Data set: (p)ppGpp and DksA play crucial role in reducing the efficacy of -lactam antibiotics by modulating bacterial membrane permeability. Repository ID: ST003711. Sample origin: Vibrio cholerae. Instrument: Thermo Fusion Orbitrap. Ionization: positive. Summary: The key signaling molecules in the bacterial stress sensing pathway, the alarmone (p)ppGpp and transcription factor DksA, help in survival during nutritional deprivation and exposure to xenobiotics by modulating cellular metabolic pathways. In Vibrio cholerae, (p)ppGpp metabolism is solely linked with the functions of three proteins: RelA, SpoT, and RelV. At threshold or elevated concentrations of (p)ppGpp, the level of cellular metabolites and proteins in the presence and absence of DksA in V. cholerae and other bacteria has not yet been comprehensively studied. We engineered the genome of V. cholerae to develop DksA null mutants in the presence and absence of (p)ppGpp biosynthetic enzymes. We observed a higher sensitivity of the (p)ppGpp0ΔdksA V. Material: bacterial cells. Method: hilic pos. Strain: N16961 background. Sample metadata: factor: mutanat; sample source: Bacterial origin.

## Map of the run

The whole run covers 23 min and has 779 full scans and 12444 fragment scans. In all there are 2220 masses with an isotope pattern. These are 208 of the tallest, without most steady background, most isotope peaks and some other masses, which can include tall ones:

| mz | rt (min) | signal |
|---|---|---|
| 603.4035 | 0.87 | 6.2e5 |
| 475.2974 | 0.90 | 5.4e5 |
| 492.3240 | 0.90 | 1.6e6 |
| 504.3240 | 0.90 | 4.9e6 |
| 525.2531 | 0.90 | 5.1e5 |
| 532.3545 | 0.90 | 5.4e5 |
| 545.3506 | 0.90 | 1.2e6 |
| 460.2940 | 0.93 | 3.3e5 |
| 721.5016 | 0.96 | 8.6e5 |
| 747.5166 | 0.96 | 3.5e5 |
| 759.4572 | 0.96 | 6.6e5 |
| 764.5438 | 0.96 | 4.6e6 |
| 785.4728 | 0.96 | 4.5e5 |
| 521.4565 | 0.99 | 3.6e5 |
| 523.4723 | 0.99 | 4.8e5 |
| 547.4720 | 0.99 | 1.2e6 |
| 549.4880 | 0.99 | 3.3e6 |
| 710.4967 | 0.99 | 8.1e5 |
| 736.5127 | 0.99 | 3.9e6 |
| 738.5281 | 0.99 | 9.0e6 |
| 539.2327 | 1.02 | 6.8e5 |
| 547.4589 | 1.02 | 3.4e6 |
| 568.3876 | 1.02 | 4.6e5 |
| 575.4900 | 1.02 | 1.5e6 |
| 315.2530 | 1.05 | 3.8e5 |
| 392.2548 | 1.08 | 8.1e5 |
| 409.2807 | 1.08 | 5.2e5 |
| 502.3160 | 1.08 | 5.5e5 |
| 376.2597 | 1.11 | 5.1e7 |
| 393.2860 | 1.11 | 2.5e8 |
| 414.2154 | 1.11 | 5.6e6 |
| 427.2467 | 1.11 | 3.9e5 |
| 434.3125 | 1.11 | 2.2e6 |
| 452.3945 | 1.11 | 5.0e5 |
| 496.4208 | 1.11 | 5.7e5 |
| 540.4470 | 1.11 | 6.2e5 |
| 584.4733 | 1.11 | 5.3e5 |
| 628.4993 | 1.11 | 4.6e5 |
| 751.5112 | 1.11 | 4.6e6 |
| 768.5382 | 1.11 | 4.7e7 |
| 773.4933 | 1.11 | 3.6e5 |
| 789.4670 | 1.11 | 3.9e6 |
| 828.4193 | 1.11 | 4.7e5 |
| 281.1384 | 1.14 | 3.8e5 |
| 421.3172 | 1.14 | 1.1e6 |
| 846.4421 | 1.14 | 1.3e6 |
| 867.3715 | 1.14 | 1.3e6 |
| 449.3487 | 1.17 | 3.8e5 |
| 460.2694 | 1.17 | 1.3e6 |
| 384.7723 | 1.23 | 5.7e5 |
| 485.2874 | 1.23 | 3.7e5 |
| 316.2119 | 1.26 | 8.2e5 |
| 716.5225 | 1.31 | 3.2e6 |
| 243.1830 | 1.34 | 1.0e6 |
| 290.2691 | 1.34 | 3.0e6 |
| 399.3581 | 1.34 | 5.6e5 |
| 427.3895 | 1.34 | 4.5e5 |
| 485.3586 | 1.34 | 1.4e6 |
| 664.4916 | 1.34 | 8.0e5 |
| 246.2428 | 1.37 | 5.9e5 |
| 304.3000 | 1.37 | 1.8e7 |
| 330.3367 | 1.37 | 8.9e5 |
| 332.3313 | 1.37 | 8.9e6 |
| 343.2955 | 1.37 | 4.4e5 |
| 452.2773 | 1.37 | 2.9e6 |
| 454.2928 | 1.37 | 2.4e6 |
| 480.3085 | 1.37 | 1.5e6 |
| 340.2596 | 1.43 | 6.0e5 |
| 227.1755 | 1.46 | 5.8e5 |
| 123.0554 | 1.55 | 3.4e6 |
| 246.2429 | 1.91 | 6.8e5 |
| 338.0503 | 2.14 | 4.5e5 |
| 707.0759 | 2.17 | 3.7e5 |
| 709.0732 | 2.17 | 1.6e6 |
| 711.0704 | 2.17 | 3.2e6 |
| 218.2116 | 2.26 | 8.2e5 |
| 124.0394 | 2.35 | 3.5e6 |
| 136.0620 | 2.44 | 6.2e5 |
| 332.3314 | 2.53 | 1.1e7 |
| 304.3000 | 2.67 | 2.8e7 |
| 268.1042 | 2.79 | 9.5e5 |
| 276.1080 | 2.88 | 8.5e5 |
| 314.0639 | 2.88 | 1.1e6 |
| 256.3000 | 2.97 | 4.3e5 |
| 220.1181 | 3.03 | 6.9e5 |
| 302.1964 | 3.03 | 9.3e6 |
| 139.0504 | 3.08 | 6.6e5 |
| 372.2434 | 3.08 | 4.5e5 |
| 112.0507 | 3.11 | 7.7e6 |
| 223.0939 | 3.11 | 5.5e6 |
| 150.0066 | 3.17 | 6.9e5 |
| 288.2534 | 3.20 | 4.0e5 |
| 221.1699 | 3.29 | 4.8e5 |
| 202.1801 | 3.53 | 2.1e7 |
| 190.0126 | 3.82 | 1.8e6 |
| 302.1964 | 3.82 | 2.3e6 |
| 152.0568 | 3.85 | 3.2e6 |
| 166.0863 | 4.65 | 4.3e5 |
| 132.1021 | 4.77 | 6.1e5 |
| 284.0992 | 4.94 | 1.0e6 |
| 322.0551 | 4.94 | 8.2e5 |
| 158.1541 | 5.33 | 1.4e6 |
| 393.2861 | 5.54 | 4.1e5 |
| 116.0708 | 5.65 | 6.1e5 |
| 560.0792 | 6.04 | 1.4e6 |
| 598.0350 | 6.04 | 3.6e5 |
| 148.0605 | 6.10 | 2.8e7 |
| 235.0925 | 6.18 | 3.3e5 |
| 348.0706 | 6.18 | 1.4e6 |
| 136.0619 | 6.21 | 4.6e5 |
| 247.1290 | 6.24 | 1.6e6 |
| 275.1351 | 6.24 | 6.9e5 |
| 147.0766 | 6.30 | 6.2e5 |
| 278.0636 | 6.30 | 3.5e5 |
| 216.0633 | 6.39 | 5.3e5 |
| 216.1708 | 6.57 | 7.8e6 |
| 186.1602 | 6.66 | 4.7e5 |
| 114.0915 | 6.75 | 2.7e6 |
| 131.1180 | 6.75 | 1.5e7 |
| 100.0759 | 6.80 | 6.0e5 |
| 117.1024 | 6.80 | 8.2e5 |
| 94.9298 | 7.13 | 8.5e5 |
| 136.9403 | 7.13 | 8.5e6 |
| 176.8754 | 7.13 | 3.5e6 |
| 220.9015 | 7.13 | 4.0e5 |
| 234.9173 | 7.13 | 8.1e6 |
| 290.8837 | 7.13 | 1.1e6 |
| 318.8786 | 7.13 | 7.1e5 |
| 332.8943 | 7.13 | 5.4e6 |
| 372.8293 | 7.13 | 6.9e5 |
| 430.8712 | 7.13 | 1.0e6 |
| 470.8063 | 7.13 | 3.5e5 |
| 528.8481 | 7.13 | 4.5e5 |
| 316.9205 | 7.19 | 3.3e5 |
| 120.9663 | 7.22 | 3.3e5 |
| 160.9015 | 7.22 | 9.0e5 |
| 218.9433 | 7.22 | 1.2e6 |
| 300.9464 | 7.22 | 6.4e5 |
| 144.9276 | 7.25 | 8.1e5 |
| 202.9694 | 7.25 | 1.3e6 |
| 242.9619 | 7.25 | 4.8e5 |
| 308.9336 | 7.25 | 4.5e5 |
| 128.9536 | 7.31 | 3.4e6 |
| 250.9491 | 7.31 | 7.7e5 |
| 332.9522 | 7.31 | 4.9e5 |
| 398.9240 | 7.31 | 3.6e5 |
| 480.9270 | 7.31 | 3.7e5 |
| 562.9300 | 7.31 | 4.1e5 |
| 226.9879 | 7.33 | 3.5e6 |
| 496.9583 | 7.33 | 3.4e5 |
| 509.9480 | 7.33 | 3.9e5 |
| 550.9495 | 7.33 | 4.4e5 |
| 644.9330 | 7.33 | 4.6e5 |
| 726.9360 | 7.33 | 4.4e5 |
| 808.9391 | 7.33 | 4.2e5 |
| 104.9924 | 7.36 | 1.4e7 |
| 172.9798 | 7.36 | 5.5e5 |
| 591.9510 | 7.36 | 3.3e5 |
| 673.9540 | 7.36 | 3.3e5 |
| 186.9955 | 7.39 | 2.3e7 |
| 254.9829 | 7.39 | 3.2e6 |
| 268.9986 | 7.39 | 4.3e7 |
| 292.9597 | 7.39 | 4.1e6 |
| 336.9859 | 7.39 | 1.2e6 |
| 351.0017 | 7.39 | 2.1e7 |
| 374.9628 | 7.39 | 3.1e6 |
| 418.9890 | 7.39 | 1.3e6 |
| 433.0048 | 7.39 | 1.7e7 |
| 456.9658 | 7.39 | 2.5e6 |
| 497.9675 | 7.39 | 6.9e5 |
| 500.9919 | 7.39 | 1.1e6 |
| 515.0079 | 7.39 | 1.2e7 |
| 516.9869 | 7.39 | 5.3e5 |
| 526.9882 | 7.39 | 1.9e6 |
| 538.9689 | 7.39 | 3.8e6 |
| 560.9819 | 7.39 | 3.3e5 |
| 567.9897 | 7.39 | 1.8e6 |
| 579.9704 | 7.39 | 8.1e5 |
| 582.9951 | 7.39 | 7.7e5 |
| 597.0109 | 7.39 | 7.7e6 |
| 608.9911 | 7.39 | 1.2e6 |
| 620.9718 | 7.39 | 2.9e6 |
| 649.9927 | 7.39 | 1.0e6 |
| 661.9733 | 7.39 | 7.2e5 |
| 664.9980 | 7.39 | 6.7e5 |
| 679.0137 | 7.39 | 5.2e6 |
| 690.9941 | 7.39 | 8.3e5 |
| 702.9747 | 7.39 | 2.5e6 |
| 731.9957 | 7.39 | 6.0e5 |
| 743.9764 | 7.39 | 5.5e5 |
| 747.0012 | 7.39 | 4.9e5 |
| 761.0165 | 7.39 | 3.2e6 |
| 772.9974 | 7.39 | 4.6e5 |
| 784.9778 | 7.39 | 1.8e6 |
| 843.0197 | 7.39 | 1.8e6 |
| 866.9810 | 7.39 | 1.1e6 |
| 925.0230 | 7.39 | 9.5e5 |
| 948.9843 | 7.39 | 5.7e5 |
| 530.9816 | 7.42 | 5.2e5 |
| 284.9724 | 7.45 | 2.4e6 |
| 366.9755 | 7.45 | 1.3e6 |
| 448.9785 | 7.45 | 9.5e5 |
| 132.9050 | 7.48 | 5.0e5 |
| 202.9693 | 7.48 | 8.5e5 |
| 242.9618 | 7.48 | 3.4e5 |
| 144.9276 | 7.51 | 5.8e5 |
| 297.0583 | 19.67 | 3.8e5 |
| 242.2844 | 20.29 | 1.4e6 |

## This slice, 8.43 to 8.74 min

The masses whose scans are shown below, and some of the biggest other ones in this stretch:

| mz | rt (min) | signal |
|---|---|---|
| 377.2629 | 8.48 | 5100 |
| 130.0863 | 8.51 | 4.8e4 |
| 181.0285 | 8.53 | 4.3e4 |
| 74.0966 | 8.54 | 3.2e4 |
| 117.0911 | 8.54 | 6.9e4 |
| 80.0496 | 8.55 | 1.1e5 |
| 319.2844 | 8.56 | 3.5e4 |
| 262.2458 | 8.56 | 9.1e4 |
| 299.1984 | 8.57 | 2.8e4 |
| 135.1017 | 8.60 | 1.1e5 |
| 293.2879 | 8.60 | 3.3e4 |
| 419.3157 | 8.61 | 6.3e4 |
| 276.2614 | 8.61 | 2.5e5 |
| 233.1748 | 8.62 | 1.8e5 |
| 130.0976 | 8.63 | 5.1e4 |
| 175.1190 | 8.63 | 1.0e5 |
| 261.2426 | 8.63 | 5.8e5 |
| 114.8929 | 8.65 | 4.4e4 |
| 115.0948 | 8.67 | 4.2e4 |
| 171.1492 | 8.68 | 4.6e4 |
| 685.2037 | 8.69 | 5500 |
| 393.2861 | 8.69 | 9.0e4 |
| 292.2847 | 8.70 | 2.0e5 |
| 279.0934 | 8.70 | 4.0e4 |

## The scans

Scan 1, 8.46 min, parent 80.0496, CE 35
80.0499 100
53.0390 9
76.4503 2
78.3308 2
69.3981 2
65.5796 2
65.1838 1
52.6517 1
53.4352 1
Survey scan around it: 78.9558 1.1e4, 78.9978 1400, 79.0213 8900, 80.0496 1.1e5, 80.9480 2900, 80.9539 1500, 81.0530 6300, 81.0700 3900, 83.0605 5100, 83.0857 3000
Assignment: The ion is C5H6N+. This scan alone may not settle the call.

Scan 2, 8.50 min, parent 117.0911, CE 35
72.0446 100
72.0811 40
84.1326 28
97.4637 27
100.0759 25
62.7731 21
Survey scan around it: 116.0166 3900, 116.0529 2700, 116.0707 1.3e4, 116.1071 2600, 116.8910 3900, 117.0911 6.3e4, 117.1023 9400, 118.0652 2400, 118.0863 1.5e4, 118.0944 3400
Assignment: Likely formula C6H12O2 ([M+H]+, ion C6H13O2+). Much of the strong signal is not assigned to this ion.

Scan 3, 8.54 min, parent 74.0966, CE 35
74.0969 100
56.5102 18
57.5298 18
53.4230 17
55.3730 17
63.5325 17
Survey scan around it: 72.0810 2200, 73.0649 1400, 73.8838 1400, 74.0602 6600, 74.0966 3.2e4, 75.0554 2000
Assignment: The ion is C4H12N+. This scan alone may not settle the call.

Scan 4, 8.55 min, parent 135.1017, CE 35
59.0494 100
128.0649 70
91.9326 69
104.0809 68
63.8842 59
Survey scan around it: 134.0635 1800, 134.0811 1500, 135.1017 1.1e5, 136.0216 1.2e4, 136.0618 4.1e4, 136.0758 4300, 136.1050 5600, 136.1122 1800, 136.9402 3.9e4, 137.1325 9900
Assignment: Likely formula C6H14O3 ([M+H]+, ion C6H15O3+). Much of the strong signal is not assigned to this ion.

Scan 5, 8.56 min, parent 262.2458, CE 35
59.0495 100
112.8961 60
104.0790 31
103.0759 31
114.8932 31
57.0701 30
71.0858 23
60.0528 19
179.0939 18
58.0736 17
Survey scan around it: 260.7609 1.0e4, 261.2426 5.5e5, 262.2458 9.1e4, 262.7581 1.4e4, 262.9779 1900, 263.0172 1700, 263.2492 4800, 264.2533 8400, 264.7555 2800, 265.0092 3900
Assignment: Likely formula C15H32O3 ([M+H]+, ion C15H33O3+). Likely class: Organooxygen compounds. What was isolated is the M+1 isotope of that ion.

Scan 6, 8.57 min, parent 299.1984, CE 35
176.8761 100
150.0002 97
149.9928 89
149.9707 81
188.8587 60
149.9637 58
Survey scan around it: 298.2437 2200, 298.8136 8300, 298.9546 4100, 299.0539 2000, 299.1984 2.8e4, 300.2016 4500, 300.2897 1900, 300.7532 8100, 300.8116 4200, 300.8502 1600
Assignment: The ion is C15H32KO3+. This ion alone may not settle the call. Much of the strong signal is not assigned to this ion.

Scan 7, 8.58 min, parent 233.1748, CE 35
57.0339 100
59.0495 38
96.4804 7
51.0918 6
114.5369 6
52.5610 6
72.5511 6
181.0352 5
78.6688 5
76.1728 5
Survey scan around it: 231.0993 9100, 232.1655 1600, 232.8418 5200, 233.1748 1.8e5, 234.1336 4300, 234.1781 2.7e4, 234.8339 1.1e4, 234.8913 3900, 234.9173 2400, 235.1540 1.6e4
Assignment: Tentative composition C12H25O4+.
Assigned peaks: 57.0339 C3H5O+; 59.0495 C3H7O+

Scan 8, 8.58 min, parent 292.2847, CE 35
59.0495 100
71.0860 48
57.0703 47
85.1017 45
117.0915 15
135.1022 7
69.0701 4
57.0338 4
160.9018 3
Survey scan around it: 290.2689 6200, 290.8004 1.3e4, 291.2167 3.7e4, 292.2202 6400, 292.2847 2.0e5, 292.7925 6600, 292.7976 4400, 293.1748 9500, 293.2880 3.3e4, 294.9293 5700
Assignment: Likely formula C16H34O3 ([M+NH4]+, ion C16H38NO3+).
Assigned peaks: 57.0338 C3H5O+; 57.0703 C4H9+; 59.0495 C3H7O+; 69.0701 C5H9+; 71.0860 C5H11+; 85.1017 C6H13+; 117.0915 C6H13O2+; 135.1022 C6H15O3+

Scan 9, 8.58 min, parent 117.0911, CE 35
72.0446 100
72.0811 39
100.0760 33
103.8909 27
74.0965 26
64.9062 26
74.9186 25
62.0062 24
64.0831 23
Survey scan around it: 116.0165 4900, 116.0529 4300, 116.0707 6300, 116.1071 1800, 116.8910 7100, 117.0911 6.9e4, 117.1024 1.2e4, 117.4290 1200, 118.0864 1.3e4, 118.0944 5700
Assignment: Tentative composition C6H13O2+. Much of the strong signal is not assigned to this ion.

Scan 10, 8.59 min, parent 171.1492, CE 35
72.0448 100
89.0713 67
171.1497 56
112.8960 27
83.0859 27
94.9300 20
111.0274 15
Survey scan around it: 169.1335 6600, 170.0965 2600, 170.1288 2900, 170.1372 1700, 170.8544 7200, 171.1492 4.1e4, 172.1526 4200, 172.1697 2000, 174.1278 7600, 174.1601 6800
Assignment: [M+H]+ of C9H18N2O; best candidate, uncertain: 3-Cyclohexyl-1,1-dimethylurea, CN(C)C(=O)NC1CCCCC1.
Assigned peaks: 72.0448 C3H6NO+ (C6H13N lost); 83.0859 C6H11+ (C3H8N2O lost); 89.0713 C3H9N2O+ (C6H10 lost); 171.1497 C9H19N2O+ precursor
Chance of each structure for C9H18N2O [M+H]+: 3-Cyclohexyl-1,1-dimethylurea, CN(C)C(=O)NC1CCCCC1, p=60%; N,N,4,4,6-pentamethyl-5,6-dihydro-1,3-oxazin-2-amine, CC1CC(C)(C)N=C(N(C)C)O1, p=5%; not listed, p=35%

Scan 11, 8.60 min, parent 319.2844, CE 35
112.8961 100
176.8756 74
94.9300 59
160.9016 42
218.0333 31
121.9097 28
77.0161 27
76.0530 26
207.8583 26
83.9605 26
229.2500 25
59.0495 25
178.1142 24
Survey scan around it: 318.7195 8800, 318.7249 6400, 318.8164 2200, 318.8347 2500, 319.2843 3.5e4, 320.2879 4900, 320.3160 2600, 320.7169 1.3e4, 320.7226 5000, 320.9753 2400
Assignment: Tentative composition C18H39O4+. This ion alone may not settle the call. Much of the strong signal is not assigned to this ion.

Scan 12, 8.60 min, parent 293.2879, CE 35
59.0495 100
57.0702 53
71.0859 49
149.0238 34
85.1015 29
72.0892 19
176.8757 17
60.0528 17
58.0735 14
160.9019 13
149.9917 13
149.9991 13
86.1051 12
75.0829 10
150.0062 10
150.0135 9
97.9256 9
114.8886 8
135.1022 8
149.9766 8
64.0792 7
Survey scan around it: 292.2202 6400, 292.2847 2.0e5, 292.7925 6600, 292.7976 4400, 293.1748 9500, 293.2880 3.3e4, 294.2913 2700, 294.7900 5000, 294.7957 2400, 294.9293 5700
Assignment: Likely formula C16H34O3 ([M+NH4]+, ion C16H38NO3+). What was isolated is the M+1 isotope of that ion.

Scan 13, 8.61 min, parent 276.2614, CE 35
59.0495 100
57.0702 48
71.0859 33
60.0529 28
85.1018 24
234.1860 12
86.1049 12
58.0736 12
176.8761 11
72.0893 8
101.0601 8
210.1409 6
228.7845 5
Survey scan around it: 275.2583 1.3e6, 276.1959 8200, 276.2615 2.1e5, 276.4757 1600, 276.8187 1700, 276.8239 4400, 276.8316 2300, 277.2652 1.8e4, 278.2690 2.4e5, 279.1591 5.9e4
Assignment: Likely formula C16H34O3 ([M+H]+, ion C16H35O3+). What was isolated is the M+1 isotope of that ion.

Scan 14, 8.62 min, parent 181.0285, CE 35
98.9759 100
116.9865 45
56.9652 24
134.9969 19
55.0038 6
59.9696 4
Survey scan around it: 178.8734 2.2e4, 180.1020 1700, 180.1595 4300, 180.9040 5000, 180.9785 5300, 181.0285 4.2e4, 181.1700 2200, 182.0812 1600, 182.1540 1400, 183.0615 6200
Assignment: Likely inorganic or metal-containing ion.

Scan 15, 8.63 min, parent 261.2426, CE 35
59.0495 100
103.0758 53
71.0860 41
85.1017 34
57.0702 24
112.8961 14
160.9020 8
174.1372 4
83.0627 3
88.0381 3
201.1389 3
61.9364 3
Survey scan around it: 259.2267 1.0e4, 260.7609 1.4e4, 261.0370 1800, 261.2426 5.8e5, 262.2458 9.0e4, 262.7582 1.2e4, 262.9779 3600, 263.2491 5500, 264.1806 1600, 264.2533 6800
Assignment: Likely formula C15H32O3 ([M+H]+, ion C15H33O3+). Likely class: Organooxygen compounds.
Assigned peaks: 57.0702 C4H9+; 59.0495 C3H7O+; 71.0860 C5H11+; 85.1017 C6H13+; 103.0758 C5H11O2+
Chance of each structure for C15H32O3 [M+H]+: 1-[2-(2-methoxyethoxy)ethoxy]decane, CCCCCCCCCCOCCOCCOC, p=45%; not listed, p=55%

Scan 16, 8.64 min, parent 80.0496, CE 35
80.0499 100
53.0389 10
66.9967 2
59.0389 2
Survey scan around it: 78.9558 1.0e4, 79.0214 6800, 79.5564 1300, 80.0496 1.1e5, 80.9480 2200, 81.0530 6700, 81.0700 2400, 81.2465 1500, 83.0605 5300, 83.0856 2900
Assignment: The ion is C5H6N+.
Assigned peaks: 53.0389 C4H5+ (HCN lost); 80.0499 C5H6N+ precursor

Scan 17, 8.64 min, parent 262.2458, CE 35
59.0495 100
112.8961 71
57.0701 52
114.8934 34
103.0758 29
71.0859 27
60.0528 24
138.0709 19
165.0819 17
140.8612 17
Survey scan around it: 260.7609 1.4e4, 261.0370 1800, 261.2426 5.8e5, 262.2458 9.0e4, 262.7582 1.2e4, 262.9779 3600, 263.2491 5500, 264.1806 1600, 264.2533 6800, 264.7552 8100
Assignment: Likely formula C15H32O3 ([M+H]+, ion C15H33O3+). Likely class: Organooxygen compounds. What was isolated is the M+1 isotope of that ion.

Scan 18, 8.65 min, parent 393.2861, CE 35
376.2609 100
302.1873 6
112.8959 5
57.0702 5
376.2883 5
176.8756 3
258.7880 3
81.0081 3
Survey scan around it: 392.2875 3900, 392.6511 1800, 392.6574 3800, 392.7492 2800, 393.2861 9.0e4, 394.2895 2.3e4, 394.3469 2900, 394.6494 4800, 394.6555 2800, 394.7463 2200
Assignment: [M+NH4]+ of C21H33N3O3; best candidate, uncertain: CC(C)(C)C(=O)Nc1cc(NC(=O)C(C)(C)C)cc(NC(=O)C(C)(C)C)c1. Likely class: Benzene and substituted derivatives. This scan alone may not settle the call.
Assigned peaks: 57.0702 C4H9+; 376.2609 C21H34N3O3+ (NH3 lost)
Chance of each structure for C21H33N3O3 [M+NH4]+: CC(C)(C)C(=O)Nc1cc(NC(=O)C(C)(C)C)cc(NC(=O)C(C)(C)C)c1, p=55%; not listed, p=45%

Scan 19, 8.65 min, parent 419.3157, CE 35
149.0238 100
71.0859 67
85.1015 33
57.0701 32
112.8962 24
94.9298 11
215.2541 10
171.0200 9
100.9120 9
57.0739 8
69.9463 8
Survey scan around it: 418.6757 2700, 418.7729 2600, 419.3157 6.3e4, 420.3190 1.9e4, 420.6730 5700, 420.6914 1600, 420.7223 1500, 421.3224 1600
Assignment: Tentative formulas, best first: C26H43O4+ 0.78. The first would be C26H42O4 as [M+H]+. Assuming C26H43O4+: assigned product ions: 149.0238 C8H5O3+, 85.1015 C6H13+, 71.0859 C5H11+, 57.0701 C4H9+. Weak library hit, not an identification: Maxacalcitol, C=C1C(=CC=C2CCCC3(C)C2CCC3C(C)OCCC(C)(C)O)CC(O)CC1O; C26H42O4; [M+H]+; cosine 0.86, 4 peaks.

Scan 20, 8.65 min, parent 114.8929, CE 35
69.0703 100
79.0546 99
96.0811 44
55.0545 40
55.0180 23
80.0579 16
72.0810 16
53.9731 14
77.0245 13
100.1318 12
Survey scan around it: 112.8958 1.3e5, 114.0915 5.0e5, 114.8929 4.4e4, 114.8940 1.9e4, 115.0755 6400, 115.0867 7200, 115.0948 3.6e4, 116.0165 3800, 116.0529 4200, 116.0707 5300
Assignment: No annotation. The spectrum may be mixed.

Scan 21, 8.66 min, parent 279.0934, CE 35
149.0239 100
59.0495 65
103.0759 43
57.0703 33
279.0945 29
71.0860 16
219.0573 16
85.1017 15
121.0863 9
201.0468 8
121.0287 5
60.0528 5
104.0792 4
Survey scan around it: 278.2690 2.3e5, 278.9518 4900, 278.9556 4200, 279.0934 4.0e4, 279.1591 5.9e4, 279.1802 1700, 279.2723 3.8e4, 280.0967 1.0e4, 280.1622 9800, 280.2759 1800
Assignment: Tentative composition C18H16OP+. Much of the strong signal is not assigned to this ion. The spectrum may be mixed.

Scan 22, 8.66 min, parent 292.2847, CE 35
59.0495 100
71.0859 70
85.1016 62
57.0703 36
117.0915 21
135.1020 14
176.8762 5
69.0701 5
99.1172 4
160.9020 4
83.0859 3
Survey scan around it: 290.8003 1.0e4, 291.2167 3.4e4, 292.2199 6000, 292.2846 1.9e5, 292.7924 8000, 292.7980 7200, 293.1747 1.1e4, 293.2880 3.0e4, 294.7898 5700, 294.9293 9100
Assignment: Likely formula C16H34O3 ([M+NH4]+, ion C16H38NO3+).
Assigned peaks: 57.0703 C4H9+; 59.0495 C3H7O+; 69.0701 C5H9+; 71.0859 C5H11+; 85.1016 C6H13+; 99.1172 C7H15+; 117.0915 C6H13O2+; 135.1020 C6H15O3+

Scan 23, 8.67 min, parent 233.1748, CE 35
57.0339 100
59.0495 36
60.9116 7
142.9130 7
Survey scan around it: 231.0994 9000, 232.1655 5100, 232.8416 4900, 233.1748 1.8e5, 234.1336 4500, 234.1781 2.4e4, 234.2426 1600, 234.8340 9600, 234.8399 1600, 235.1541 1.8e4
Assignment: Tentative composition C12H25O4+.
Assigned peaks: 57.0339 C3H5O+; 59.0495 C3H7O+

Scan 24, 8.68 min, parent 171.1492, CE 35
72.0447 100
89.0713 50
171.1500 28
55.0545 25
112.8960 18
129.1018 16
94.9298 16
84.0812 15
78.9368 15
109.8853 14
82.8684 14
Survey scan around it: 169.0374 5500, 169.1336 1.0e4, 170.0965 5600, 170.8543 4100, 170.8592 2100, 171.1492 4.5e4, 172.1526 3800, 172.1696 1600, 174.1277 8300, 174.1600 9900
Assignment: [M+H]+ of C9H18N2O; best candidate, uncertain: 3-Cyclohexyl-1,1-dimethylurea, CN(C)C(=O)NC1CCCCC1.
Assigned peaks: 55.0545 C4H7+; 72.0447 C3H6NO+ (C6H13N lost); 84.0812 C5H10N+ (C4H9NO lost); 89.0713 C3H9N2O+ (C6H10 lost); 171.1500 C9H19N2O+ precursor
Chance of each structure for C9H18N2O [M+H]+: 3-Cyclohexyl-1,1-dimethylurea, CN(C)C(=O)NC1CCCCC1, p=58%; N,N,4,4,6-pentamethyl-5,6-dihydro-1,3-oxazin-2-amine, CC1CC(C)(C)N=C(N(C)C)O1, p=5%; not listed, p=37%

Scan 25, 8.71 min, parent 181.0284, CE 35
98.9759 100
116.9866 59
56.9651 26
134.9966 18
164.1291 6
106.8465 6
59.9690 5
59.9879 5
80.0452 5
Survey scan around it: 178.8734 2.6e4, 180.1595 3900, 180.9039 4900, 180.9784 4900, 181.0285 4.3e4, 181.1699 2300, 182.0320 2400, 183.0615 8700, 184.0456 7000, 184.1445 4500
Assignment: Likely inorganic or metal-containing ion.

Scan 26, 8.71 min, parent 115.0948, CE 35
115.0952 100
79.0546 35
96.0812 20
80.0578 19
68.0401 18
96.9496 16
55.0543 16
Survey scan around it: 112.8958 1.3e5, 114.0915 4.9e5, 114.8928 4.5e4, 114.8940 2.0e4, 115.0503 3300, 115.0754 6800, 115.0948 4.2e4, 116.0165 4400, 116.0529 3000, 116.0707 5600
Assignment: [M+H]+ of C6H11NO; best candidate, uncertain: Caprolactam, OC1=NCCCCC1. What was isolated is the M+1 isotope of that ion. The spectrum may be mixed.

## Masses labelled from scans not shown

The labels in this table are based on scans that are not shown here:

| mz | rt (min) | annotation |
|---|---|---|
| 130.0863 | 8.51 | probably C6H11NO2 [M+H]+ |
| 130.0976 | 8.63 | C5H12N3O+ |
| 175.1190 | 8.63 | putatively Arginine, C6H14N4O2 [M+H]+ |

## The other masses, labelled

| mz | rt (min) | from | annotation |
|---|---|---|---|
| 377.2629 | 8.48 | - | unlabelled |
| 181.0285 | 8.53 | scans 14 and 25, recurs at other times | probably an inorganic or metal-containing ion (perhaps background, or a peak's tail) |
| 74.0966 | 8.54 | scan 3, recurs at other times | probably C4H12N+ (perhaps background, or a peak's tail) |
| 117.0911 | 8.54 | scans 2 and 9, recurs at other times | probably C6H12O2 [M+H]+ (the spectrum may be mixed) (perhaps background, or a peak's tail) |
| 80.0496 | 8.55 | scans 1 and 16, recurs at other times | probably C5H6N+ (perhaps background, or a peak's tail) |
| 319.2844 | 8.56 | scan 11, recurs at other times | tentatively C18H39O4+ (the spectrum may be mixed) (perhaps background, or a peak's tail) |
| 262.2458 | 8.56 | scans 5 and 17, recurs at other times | perhaps an isotope peak of C15H33O3+ (perhaps background, or a peak's tail) |
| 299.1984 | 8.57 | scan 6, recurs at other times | probably C15H32KO3+ (the spectrum may be mixed) (perhaps background, or a peak's tail) |
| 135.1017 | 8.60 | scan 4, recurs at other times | probably C6H14O3 [M+H]+ (the spectrum may be mixed) (perhaps background, or a peak's tail) |
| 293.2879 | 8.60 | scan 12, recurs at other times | perhaps an isotope peak of C16H38NO3+ (perhaps background, or a peak's tail) |
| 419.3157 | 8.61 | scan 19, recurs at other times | unlabelled (perhaps background, or a peak's tail) |
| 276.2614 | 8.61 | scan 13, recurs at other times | perhaps an isotope peak of C16H35O3+ (perhaps background, or a peak's tail) |
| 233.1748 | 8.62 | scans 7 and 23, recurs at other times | tentatively C12H25O4+ (perhaps background, or a peak's tail) |
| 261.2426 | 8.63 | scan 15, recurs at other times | probably C15H32O3 [M+H]+ (perhaps background, or a peak's tail) |
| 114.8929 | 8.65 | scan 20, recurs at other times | unlabelled (perhaps background, or a peak's tail) |
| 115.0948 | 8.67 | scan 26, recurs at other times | perhaps an isotope peak of C6H12NO+ (perhaps background, or a peak's tail) |
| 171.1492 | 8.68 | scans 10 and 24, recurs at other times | tentatively 3-Cyclohexyl-1,1-dimethylurea, C9H18N2O [M+H]+ (perhaps background, or a peak's tail) |
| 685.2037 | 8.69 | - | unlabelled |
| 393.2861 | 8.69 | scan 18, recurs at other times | tentatively CC(C)(C)C(=O)Nc1cc(NC(=O)C(C)(C)C)cc(NC(=O)C(C)(C)C)c1, C21H33N3O3 [M+NH4]+, usually a lab contaminant (perhaps background, or a peak's tail) |
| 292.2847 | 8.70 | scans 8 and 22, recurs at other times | probably C16H34O3 [M+NH4]+ (perhaps background, or a peak's tail) |
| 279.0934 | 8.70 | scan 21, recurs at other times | tentatively C18H16OP+ (the spectrum may be mixed) (perhaps background, or a peak's tail) |